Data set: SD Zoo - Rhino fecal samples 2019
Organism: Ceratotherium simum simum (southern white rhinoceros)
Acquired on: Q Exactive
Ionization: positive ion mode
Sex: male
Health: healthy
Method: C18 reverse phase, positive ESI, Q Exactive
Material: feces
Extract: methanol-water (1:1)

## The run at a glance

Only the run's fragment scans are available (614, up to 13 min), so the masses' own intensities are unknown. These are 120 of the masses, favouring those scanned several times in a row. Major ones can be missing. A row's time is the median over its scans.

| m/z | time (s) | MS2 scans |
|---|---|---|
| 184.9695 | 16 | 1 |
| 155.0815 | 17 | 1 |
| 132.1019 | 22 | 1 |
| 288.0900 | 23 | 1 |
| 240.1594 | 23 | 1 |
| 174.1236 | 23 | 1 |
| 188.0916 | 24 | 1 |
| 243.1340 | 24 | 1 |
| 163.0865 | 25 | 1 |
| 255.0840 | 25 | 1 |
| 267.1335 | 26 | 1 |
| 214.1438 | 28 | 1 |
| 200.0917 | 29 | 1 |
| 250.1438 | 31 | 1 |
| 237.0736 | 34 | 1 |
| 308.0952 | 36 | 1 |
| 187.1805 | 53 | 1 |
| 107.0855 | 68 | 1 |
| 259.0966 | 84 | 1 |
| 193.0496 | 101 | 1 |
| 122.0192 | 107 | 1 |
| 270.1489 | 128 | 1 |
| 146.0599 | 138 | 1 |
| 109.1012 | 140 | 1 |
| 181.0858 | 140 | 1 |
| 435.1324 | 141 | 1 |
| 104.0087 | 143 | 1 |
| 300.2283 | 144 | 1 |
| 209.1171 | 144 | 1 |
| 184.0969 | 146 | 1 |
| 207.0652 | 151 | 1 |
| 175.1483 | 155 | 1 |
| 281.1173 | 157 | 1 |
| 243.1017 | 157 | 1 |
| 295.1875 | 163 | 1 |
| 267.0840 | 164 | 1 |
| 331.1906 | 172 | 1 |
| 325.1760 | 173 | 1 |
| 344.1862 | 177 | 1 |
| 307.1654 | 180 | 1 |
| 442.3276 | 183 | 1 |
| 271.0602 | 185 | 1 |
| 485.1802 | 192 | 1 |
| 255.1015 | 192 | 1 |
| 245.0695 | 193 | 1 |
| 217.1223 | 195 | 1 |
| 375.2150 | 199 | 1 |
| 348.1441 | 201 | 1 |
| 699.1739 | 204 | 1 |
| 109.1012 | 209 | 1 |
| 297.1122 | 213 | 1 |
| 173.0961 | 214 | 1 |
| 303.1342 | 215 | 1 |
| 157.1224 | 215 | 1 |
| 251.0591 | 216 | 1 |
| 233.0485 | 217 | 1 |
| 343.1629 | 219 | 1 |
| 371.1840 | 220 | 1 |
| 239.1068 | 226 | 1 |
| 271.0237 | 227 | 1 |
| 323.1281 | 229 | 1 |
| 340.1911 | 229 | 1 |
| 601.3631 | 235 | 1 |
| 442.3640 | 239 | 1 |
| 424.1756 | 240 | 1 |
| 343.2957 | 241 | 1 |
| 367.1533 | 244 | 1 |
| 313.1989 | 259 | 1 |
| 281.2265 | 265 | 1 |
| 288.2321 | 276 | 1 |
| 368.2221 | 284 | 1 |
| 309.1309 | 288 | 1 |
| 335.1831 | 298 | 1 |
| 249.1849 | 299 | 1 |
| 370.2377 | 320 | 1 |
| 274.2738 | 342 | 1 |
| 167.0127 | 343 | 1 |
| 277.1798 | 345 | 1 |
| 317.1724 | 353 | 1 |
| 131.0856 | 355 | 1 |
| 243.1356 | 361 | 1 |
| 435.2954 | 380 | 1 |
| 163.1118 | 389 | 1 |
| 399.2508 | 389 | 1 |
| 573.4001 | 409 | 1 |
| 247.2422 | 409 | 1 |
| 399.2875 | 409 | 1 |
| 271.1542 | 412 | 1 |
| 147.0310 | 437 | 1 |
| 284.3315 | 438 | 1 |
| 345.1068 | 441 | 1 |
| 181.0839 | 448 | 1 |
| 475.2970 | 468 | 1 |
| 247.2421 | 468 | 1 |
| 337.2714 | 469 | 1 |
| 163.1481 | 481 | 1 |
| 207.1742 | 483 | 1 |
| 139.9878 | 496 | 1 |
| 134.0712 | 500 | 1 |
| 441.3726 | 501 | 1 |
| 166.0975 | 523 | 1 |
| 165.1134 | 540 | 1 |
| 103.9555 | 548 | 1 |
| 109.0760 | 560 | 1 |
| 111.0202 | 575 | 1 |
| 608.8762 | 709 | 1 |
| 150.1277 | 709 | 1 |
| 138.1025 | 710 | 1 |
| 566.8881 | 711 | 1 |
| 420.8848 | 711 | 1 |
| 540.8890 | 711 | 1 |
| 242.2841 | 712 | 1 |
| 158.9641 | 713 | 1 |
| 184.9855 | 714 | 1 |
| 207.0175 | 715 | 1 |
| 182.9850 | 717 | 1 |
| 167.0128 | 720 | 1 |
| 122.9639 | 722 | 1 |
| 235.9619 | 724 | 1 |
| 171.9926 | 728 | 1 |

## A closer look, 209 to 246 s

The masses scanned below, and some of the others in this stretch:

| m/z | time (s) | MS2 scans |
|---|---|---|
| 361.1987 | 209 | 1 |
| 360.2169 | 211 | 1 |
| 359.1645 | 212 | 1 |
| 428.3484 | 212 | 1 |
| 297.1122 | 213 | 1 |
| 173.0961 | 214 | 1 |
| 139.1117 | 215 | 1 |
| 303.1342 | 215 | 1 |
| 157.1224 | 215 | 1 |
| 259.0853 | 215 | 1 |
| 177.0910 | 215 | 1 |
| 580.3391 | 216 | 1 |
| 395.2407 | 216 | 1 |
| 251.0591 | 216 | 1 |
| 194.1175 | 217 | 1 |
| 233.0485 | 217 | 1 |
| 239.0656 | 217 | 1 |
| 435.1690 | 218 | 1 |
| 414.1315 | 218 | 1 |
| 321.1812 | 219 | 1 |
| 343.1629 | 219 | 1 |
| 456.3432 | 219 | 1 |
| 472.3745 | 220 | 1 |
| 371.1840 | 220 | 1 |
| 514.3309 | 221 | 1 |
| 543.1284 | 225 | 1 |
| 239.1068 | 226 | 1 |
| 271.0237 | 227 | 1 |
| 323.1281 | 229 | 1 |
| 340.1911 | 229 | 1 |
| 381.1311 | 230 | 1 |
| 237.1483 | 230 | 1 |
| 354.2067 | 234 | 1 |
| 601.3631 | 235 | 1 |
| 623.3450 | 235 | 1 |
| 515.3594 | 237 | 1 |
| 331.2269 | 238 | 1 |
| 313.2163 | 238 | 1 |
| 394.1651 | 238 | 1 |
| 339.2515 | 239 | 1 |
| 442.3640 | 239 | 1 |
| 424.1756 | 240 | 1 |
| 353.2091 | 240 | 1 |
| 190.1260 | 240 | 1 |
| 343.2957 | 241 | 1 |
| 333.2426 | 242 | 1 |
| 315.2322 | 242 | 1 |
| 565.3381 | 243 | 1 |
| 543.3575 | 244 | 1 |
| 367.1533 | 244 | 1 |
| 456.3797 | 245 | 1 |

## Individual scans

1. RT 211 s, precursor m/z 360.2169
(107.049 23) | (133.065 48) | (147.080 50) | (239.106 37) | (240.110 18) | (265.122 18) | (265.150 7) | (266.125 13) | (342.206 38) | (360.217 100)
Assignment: Ion formula probably C21H30NO4+.
Peak formulas, by exact mass:
360.217 precursor
342.206 C21H28NO3+ (H2O lost)
265.122 C18H17O2+
147.080 C10H11O+
133.065 C9H9O+
107.049 C7H7O+

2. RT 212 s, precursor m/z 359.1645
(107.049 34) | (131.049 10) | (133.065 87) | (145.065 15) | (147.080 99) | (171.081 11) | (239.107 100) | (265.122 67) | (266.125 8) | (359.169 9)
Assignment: Ion formula probably C24H23O3+.
Peak formulas, by exact mass:
359.169 precursor
265.122 C18H17O2+ (C6H6O lost)
239.107 C16H15O2+ (C8H8O lost)
171.081 C12H11O+ (C12H12O2 lost)
147.080 C10H11O+
145.065 C10H9O+
133.065 C9H9O+
131.049 C9H7O+
107.049 C7H7O+

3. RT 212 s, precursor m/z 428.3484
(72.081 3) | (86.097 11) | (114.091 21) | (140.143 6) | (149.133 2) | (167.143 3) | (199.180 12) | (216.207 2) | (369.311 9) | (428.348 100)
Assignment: Ion C23H46N3O4+, likely [M+H]+ of C23H45N3O4; structure open.
Peak formulas, by exact mass:
428.348 precursor
369.311 C21H41N2O3+ (C2H5NO lost)
216.207 C11H26N3O+
199.180 C11H23N2O+
167.143 C11H19O+
149.133 C11H17+
140.143 C9H18N+
114.091 C6H12NO+
86.097 C5H12N+
72.081 C4H10N+
Candidates for C23H45N3O4 [M+H]+, with the chance of each:
0.15 CC(=O)NCCCCNCCCCCNC(=O)CCCCCCCCCCC(=O)O (in silico)
0.85 something else

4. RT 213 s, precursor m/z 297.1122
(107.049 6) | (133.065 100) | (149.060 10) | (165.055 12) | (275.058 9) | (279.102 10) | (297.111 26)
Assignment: Ion formula C18H17O4+; adduct and structure open.
Peak formulas, by exact mass:
297.111 precursor
279.102 C18H15O3+ (H2O lost)
165.055 C9H9O3+ (C9H8O lost)
149.060 C9H9O2+ (C9H8O2 lost)
133.065 C9H9O+ (C9H8O3 lost)
107.049 C7H7O+ (C11H10O3 lost)

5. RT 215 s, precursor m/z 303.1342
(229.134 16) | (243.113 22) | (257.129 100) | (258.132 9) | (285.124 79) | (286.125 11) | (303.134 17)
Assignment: Ion C16H19N2O4+, likely [M+H]+ of C16H18N2O4; structure open.
Peak formulas, by exact mass:
303.134 precursor
285.124 C16H17N2O3+ (H2O lost)
257.129 C15H17N2O2+ (CH2O2 lost)
243.113 C14H15N2O2+ (C2H4O2 lost)
229.134 C14H17N2O+ (C2H2O3 lost)
Candidates for C16H18N2O4 [M+H]+, with the chance of each:
0.38 C=CC1=C(C)C(=CC2=C(C)C(CCC(=O)O)C(=O)N2)NC1=O
0.35 C=CC1=C(C)C(=O)NC1=CC1=C(C)C(CCC(=O)O)C(=O)N1
0.27 something else

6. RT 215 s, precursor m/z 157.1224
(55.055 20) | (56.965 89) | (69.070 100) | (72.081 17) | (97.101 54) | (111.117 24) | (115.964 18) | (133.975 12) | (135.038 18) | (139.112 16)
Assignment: Ion C9H17O2+, likely [M+H]+ of C9H16O2; structure open.
Peak formulas, by exact mass:
139.112 C9H15O+ (H2O lost)
111.117 C8H15+ (CH2O2 lost)
97.101 C7H13+ (C2H4O2 lost)
69.070 C5H9+ (C4H8O2 lost)
55.055 C4H7+ (C5H10O2 lost)
Candidates for C9H16O2 [M+H]+, with the chance of each:
0.37 Delta-nonalactone, CCCCC1CCCC(=O)O1
0.13 3-Methyl-4-octanolide, CCCCC1OC(=O)CC1C
0.09 -Nonanolactone, CCCCCC1CCC(=O)O1
0.06 4-hexyloxetan-2-one, CCCCCCC1CC(=O)O1
0.04 4-methyl-4-pentyloxetan-2-one, CCCCCC1(C)CC(=O)O1
0.31 something else

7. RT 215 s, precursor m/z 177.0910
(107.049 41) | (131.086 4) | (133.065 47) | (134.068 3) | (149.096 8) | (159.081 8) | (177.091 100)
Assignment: Ion formula C11H13O2+; adduct and structure open.
Peak formulas, by exact mass:
177.091 precursor
159.081 C11H11O+ (H2O lost)
149.096 C10H13O+ (CO lost)
133.065 C9H9O+ (C2H4O lost)
131.086 C10H11+ (CH2O2 lost)
107.049 C7H7O+ (C4H6O lost)
Candidates for C11H14O3 [M+H-H2O]+, with the chance of each:
0.13 5-(4-hydroxyphenyl) valeric acid, O=C(O)CCCCc1ccc(O)cc1
0.12 5-(3-hydroxyphenyl)pentanoic Acid, O=C(O)CCCCc1cccc(O)c1
0.75 something else

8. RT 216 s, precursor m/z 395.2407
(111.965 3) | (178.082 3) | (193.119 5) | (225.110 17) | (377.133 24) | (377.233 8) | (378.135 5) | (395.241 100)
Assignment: Ion formula probably C20H36NaO6+.

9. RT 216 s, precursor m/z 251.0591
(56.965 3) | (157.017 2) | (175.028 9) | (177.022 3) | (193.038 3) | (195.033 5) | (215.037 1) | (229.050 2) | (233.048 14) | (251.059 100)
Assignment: Reads as calcium adduct ion (CaC12H14NONa+).

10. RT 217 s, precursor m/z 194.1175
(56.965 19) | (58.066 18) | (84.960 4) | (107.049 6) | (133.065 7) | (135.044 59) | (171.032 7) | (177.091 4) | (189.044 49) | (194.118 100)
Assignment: Ion formula C11H16NO2+; adduct and structure open.
Peak formulas, by exact mass:
194.118 precursor
177.091 C11H13O2+ (NH3 lost)
135.044 C8H7O2+ (C3H9N lost)
133.065 C9H9O+ (C2H7NO lost)
107.049 C7H7O+ (C4H9NO lost)
58.066 C3H8N+ (C8H8O2 lost)
Candidates for C11H16NO2 [M]+, with the chance of each:
0.49 (4-carboxyphenyl)methyl-trimethylazanium, C[N+](C)(C)Cc1ccc(C(=O)O)cc1
0.51 something else

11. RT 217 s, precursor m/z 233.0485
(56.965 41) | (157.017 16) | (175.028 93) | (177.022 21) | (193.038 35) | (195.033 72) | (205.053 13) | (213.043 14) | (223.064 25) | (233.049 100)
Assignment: Reads as calcium adduct ion (CaC11H13O3+).

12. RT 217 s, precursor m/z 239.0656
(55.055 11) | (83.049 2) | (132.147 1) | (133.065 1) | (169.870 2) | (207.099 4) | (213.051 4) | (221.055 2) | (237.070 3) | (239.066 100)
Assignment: Neutral losses: H2O to 221.055. Low-mass fragments fit 83.049 C5H7O+.

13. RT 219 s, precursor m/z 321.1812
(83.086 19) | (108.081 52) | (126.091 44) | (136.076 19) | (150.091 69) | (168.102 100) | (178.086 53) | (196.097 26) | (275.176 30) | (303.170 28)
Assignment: Ion C17H25N2O4+, likely [M+H]+ of C17H24N2O4; structure open.
Peak formulas, by exact mass:
303.170 C17H23N2O3+ (H2O lost)
275.176 C16H23N2O2+ (CH2O2 lost)
196.097 C10H14NO3+ (C7H11NO lost)
178.086 C10H12NO2+ (C7H13NO2 lost)
168.102 C9H14NO2+ (C8H11NO2 lost)
150.091 C9H12NO+ (C8H13NO3 lost)
136.076 C8H10NO+ (C9H15NO3 lost)
126.091 C7H12NO+ (C10H13NO3 lost)
108.081 C7H10N+
83.086 C6H11+

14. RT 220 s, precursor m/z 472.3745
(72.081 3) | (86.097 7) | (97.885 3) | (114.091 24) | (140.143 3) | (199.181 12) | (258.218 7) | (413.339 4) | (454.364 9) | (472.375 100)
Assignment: Ion C25H50N3O5+, likely [M+H]+ of C25H49N3O5; structure open.
Peak formulas, by exact mass:
472.375 precursor
454.364 C25H48N3O4+ (H2O lost)
413.339 C23H45N2O4+ (C2H5NO lost)
258.218 C13H28N3O2+
199.181 C11H23N2O+
140.143 C9H18N+
114.091 C6H12NO+
86.097 C5H12N+
72.081 C4H10N+

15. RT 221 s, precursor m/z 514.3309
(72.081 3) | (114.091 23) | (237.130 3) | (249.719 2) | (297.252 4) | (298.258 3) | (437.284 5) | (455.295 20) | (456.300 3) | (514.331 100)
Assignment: Low-mass fragments fit 114.091 C6H12NO+, 72.081 C4H10N+.

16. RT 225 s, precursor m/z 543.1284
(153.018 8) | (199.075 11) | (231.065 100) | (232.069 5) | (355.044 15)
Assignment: C30H22O10, [M+H]+, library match (level 2). SMILES O=C1Oc2cc(O)cc(O)c2C(c2ccc(O)cc2)C1C1C(=O)Oc2cc(O)cc(O)c2C1c1ccc(O)cc1 Regioisomers cannot be ruled out by MS2.
Peak formulas, by exact mass:
355.044 C18H11O8+ (C12H12O2 lost)
231.065 C13H11O4+
199.075 C13H11O2+
153.018 C7H5O4+

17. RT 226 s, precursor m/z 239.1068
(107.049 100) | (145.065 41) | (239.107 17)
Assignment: Ion C16H15O2+, likely [M+H]+ of C16H14O2; structure open.
Peak formulas, by exact mass:
239.107 precursor
145.065 C10H9O+ (C6H6O lost)
107.049 C7H7O+ (C9H8O lost)

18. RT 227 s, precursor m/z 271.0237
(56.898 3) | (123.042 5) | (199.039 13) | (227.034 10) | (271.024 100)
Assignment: Ion formula probably C14H7O6+.
Peak formulas, by exact mass:
271.024 precursor
227.034 C13H7O4+ (CO2 lost)
199.039 C12H7O3+ (C2O3 lost)

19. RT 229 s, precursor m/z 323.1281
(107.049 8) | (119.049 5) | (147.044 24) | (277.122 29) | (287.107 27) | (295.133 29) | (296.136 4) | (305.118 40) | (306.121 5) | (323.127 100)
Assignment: Ion formula C20H19O4+; adduct and structure open.
Peak formulas, by exact mass:
323.127 precursor
305.118 C20H17O3+ (H2O lost)
295.133 C19H19O3+ (CO lost)
287.107 C20H15O2+ (2 H2O lost)
277.122 C19H17O2+ (CH2O2 lost)
147.044 C9H7O2+ (C11H12O2 lost)
119.049 C8H7O+
107.049 C7H7O+

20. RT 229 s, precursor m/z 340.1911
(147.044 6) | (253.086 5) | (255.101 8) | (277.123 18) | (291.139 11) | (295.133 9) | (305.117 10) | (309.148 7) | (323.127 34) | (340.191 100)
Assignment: Neutral losses: CH5N to 309.148, C2H7N to 295.133.

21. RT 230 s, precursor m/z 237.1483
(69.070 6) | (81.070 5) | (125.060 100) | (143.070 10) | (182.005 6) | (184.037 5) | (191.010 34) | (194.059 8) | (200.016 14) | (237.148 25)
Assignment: Ion formula probably C14H21O3+.
Peak formulas, by exact mass:
237.148 precursor
143.070 C7H11O3+ (C7H10 lost)
125.060 C7H9O2+ (C7H12O lost)
81.070 C6H9+ (C8H12O3 lost)
69.070 C5H9+ (C9H12O3 lost)

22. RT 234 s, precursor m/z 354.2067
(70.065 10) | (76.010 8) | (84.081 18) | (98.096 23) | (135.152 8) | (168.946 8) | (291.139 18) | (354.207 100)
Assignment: Ion formula C22H28NO3+; adduct and structure open.
Peak formulas, by exact mass:
354.207 precursor
291.139 C20H19O2+
98.096 C6H12N+
84.081 C5H10N+
70.065 C4H8N+

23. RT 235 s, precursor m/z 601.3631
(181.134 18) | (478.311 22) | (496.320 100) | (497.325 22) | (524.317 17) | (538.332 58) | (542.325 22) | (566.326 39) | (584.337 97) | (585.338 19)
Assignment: Ion formula probably C37H49N2O5+.
Peak formulas, by exact mass:
584.337 C37H46NO5+ (NH3 lost)
566.326 C37H44NO4+ (H2O + NH3 lost)
538.332 C36H44NO3+ (CH5NO2 lost)
524.317 C35H42NO3+ (C2H7NO2 lost)
496.320 C34H42NO2+ (C3H7NO3 lost)
478.311 C34H40NO+ (C3H9NO4 lost)
181.134 C10H17N2O+

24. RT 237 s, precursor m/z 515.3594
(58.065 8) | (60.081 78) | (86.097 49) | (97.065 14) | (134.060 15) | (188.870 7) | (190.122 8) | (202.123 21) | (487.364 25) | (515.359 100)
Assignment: Ion formula C29H47N4O4+; adduct and structure open.
Peak formulas, by exact mass:
515.359 precursor
487.364 C28H47N4O3+ (CO lost)
202.123 C13H16NO+
190.122 C10H14N4+•
134.060 C8H8NO+
97.065 C6H9O+
86.097 C5H12N+
60.081 C3H10N+
58.065 C3H8N+

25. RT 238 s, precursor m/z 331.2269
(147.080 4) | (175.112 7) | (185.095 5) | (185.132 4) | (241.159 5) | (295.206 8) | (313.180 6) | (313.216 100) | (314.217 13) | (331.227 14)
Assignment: Ion C21H31O3+, likely [M+H]+ of C21H30O3; structure open.
Peak formulas, by exact mass:
331.227 precursor
313.216 C21H29O2+ (H2O lost)
295.206 C21H27O+ (2 H2O lost)
241.159 C17H21O+ (C4H10O2 lost)
185.132 C14H17+ (C7H14O3 lost)
185.095 C13H13O+ (C8H18O2 lost)
175.112 C12H15O+ (C9H16O2 lost)
147.080 C10H11O+ (C11H20O2 lost)
Candidates for C21H30O3 [M+H]+, with the chance of each:
0.13 4beta,5beta-Epoxypregnane-3,20-dione, CC(=O)C1CCC2C3CCC45OC4C(=O)CCC5(C)C3CCC12C
0.07 7-Ketopregnenolone, CC(=O)C1CCC2C3C(=O)C=C4CC(O)CCC4(C)C3CCC12C
0.07 CC(=O)C1CCC2C3CC(=O)C4CC(=O)CCC4(C)C3CCC12C
0.06 C=CC1CCC2C3=CC(=O)C4CC(O)C(O)CC4(C)C3CCC12C (in silico)
0.67 something else

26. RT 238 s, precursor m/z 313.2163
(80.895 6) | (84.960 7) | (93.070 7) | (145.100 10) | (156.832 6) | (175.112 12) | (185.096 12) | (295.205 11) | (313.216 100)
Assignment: Elutes with scan 25, and the two masses fit one molecule, C21H30O3, as [M+H]+ there and [M+H-H2O]+ here. The ion is then C21H29O2+.
Peak formulas, by exact mass:
313.216 precursor
295.205 C21H27O+ (H2O lost)
185.096 C13H13O+ (C8H16O lost)
175.112 C12H15O+ (C9H14O lost)
145.100 C11H13+ (C10H16O2 lost)
93.070 C7H9+

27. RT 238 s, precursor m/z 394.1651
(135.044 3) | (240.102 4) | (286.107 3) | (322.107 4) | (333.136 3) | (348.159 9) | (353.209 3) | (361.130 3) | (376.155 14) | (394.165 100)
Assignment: Ion C23H24NO5+, likely [M+H]+ of C23H23NO5; structure open.
Peak formulas, by exact mass:
394.165 precursor
376.155 C23H22NO4+ (H2O lost)
361.130 C22H19NO4+•
348.159 C22H22NO3+ (CH2O2 lost)
333.136 C21H19NO3+•
322.107 C19H16NO4+ (C4H8O lost)
240.102 C15H14NO2+ (C8H10O3 lost)
135.044 C8H7O2+
Candidates for C23H23NO5 [M+H]+, with the chance of each:
0.22 COc1ccc(C2(O)c3ccc4[nH]c(C)c(OC)c(=O)c4c3C3CCC2O3)cc1
0.07 COc1ccccc1C1(O)c2ccc3[nH]c(C)c(OC)c(=O)c3c2C2CCC1O2
0.05 COc1cccc(C2(O)c3ccc4[nH]c(C)c(OC)c(=O)c4c3C3CCC2O3)c1
0.66 something else

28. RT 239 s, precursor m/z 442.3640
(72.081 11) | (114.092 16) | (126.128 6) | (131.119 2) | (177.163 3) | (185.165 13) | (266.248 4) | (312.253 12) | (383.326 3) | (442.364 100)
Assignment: Ion C24H48N3O4+, likely [M+H]+ of C24H47N3O4; structure open.
Peak formulas, by exact mass:
442.364 precursor
383.326 C22H43N2O3+ (C2H5NO lost)
312.253 C18H34NO3+ (C6H14N2O lost)
266.248 C17H32NO+ (C7H16N2O3 lost)
185.165 C10H21N2O+
177.163 C13H21+
131.119 C6H15N2O+
126.128 C8H16N+
114.092 C6H12NO+
72.081 C4H10N+
Candidates for C24H47N3O4 [M+H]+, with the chance of each:
0.15 CC(=O)NCCCCNCCCCNC(=O)CCCCCCCCCCCCC(=O)O (in silico)
0.85 something else

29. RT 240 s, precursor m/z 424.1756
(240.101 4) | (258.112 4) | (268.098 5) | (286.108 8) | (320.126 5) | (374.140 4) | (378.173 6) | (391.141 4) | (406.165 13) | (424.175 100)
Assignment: Ion C24H26NO6+, likely [M+H]+ of C24H25NO6; structure open.
Peak formulas, by exact mass:
424.175 precursor
406.165 C24H24NO5+ (H2O lost)
391.141 C23H21NO5+•
374.140 C23H20NO4+
320.126 C17H20O6+•
286.108 C16H16NO4+ (C8H10O2 lost)
268.098 C16H14NO3+ (C8H12O3 lost)
258.112 C15H16NO3+ (C9H10O3 lost)
240.101 C15H14NO2+ (C9H12O4 lost)
Candidates for C24H25NO6 [M+H]+, with the chance of each:
0.29 COc1ccc(C2(O)c3ccc4[nH]c(C)c(OC)c(=O)c4c3C3CCC2O3)cc1OC
0.11 COc1ccc(OC)c(C2(O)c3ccc4[nH]c(C)c(OC)c(=O)c4c3C3CCC2O3)c1
0.05 COc1ccc(C2(O)c3ccc4[nH]c(C)c(OC)c(=O)c4c3C3CCC2O3)c(OC)c1 (in silico)
0.55 something else

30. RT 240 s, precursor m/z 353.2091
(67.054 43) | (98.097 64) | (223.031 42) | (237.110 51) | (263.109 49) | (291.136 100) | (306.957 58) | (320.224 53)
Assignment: Comes out with scan 25, and together they fit one molecule, C21H30O3, as [M+H]+ there and [M+Na]+ here. So this ion is probably C21H30NaO3+.

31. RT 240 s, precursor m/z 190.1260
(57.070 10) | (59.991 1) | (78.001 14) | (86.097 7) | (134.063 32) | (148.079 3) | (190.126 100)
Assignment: Ion C9H20NOS+, likely [M+H]+ of C9H19NOS; structure open.
Peak formulas, by exact mass:
190.126 precursor
148.079 C6H14NOS+ (C3H6 lost)
134.063 C5H12NOS+ (C4H8 lost)
86.097 C5H12N+ (C4H8OS lost)
78.001 CH4NOS+ (C8H16 lost)
59.991 CH2NS+ (C8H18O lost)
57.070 C4H9+ (C5H11NOS lost)

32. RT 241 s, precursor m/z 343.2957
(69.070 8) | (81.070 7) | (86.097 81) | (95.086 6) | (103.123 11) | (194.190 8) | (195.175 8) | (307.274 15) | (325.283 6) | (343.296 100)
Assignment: Ion formula C19H39N2O3+; adduct and structure open.
Peak formulas, by exact mass:
343.296 precursor
307.274 C19H35N2O+ (2 H2O lost)
195.175 C13H23O+ (C6H16N2O2 lost)
194.190 C13H24N+ (C6H15NO3 lost)
103.123 C5H15N2+
95.086 C7H11+
86.097 C5H12N+
81.070 C6H9+
69.070 C5H9+

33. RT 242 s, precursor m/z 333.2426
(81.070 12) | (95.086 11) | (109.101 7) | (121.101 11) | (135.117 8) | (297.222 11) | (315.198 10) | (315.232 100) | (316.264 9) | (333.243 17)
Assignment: Ion formula C21H33O3+; adduct and structure open.
Peak formulas, by exact mass:
333.243 precursor
315.232 C21H31O2+ (H2O lost)
297.222 C21H29O+ (2 H2O lost)
135.117 C10H15+ (C11H18O3 lost)
121.101 C9H13+
109.101 C8H13+
95.086 C7H11+
81.070 C6H9+

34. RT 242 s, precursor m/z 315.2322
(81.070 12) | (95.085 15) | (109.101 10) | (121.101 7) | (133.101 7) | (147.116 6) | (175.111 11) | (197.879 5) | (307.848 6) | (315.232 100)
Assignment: [M+H]+ of C21H30O2; a weak lead is C=CC1CCC2C3=CC(=O)C4CC(O)CCC4(C)C3CCC12C or something close to it. Class: Steroids and steroid derivatives.
Peak formulas, by exact mass:
315.232 precursor
175.111 C12H15O+ (C9H16O lost)
147.116 C11H15+ (C10H16O2 lost)
133.101 C10H13+ (C11H18O2 lost)
121.101 C9H13+ (C12H18O2 lost)
109.101 C8H13+
95.085 C7H11+
81.070 C6H9+
Candidates, with the chance of each:
0.06 oxymetholone, CC12CC(=CO)C(=O)CC1CCC1C2CCC2(C)C1CCC2(C)O as [M+H-H2O]+
0.06 C=CC1CCC2C3=CC(=O)C4CC(O)CCC4(C)C3CCC12C as [M+H]+
0.05 CC(O)C1CCC2C3C(=O)C=C4CC(O)CCC4(C)C3CCC12C as [M+H-H2O]+
0.83 something else

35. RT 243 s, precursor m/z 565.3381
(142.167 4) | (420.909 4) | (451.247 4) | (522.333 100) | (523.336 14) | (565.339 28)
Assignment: Candidate ion formulas, none certain: C32H45N4O5+, score 0.08. Neutral losses: HNCO to 522.333.

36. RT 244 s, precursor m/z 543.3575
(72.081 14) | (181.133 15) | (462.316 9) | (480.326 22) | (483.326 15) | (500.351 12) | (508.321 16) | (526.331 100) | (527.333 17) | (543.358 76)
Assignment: Candidate ion formulas, none certain: C35H47N2O3+, score 0.78; C27H51N4O5S+, score 0.22. Under C35H47N2O3+: assigned product ions: 526.331 C35H44NO3+, 508.321 C35H42NO2+, 500.351 C34H46NO2+, 483.326 C34H43O2+, 480.326 C34H42NO+, 462.316 C34H40N+, 181.133 C10H17N2O+, 72.081 C4H10N+. Neutral losses: NH3 to 526.331, H2O + NH3 to 508.321, HNCO to 500.351.

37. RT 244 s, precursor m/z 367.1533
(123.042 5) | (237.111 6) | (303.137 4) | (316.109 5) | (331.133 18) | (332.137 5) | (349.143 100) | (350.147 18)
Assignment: Candidate ion formulas, none certain: C22H23O5+, score 0.80; C14H27N2O7S+, score 0.20. Under C22H23O5+: assigned ions: 349.143 C22H21O4+, 331.133 C22H19O3+, 303.137 C21H19O2+. Neutral losses: H2O to 349.143, 2 H2O to 331.133.

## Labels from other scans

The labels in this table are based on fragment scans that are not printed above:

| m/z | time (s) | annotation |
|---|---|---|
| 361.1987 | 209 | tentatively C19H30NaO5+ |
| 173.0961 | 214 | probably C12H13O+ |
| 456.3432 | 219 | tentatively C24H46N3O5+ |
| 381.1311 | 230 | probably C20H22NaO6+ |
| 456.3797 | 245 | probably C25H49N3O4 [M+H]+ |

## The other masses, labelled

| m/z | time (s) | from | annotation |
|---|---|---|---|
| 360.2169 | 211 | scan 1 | tentatively C21H30NO4+ |
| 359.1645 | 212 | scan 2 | tentatively C24H23O3+ |
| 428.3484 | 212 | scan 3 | probably C23H45N3O4 [M+H]+ |
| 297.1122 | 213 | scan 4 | C18H17O4+ |
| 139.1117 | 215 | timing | probably [M+H-H2O]+ of the molecule that gives 157.1224 (C9H16O2) |
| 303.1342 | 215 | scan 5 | probably C16H18N2O4 [M+H]+ |
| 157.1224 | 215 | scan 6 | probably C9H16O2 [M+H]+ |
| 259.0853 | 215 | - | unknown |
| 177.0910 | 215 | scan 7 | C11H13O2+ |
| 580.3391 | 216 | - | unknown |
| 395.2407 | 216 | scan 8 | tentatively C20H36NaO6+ |
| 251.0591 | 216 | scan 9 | probably a calcium adduct ion |
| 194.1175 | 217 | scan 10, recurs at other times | C11H16NO2+ (perhaps background, or a peak's tail) |
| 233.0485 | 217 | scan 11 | probably a calcium adduct ion |
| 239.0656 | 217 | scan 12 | unknown |
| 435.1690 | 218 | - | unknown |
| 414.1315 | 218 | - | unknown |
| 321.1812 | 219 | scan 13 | probably C17H24N2O4 [M+H]+ |
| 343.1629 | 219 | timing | probably [M+Na]+ of the molecule that gives 321.1812 (C17H24N2O4) |
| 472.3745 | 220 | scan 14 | probably C25H49N3O5 [M+H]+ |
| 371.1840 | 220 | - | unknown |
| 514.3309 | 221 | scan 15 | unknown |
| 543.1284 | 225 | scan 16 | putatively O=C1Oc2cc(O)cc(O)c2C(c2ccc(O)cc2)C1C1C(=O)Oc2cc(O)cc(O)c2C1c1ccc(O)cc1, C30H22O10 [M+H]+ |
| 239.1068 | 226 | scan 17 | probably C16H14O2 [M+H]+ |
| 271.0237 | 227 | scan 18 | tentatively C14H7O6+ |
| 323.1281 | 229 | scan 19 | C20H19O4+ |
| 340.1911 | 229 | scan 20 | unknown |
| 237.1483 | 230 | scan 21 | tentatively C14H21O3+ |
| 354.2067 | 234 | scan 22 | C22H28NO3+ |
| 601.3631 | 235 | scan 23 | tentatively C37H49N2O5+ |
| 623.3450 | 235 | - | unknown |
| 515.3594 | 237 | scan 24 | C29H47N4O4+ |
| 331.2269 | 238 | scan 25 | probably C21H30O3 [M+H]+ |
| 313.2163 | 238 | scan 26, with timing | probably [M+H-H2O]+ of the molecule that gives 331.2269 (C21H30O3) |
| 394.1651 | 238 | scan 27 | probably C23H23NO5 [M+H]+ |
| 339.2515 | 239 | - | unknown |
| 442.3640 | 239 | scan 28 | probably C24H47N3O4 [M+H]+ |
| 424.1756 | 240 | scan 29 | probably C24H25NO6 [M+H]+ |
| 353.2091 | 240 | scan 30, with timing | probably [M+Na]+ of the molecule that gives 331.2269 (C21H30O3) |
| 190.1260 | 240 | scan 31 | probably C9H19NOS [M+H]+ |
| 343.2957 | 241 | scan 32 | C19H39N2O3+ |
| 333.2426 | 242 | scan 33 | C21H33O3+ |
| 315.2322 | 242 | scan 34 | tentatively C=CC1CCC2C3=CC(=O)C4CC(O)CCC4(C)C3CCC12C or an isomer, C21H30O2 [M+H]+ |
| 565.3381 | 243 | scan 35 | unknown |
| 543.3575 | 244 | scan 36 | unknown |
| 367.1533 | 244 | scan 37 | unknown |

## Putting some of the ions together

- At 215 s, 2 masses probably come from one molecule, C9H16O2: 157.1224 [M+H]+ and 139.1117 [M+H-H2O]+.
- At 219 s, 2 masses probably come from one molecule, C17H24N2O4: 321.1812 [M+H]+ and 343.1629 [M+Na]+.
- At 238 s, 3 masses probably come from one molecule, C21H30O3: 331.2269 [M+H]+, 353.2091 [M+Na]+ and 313.2163 [M+H-H2O]+.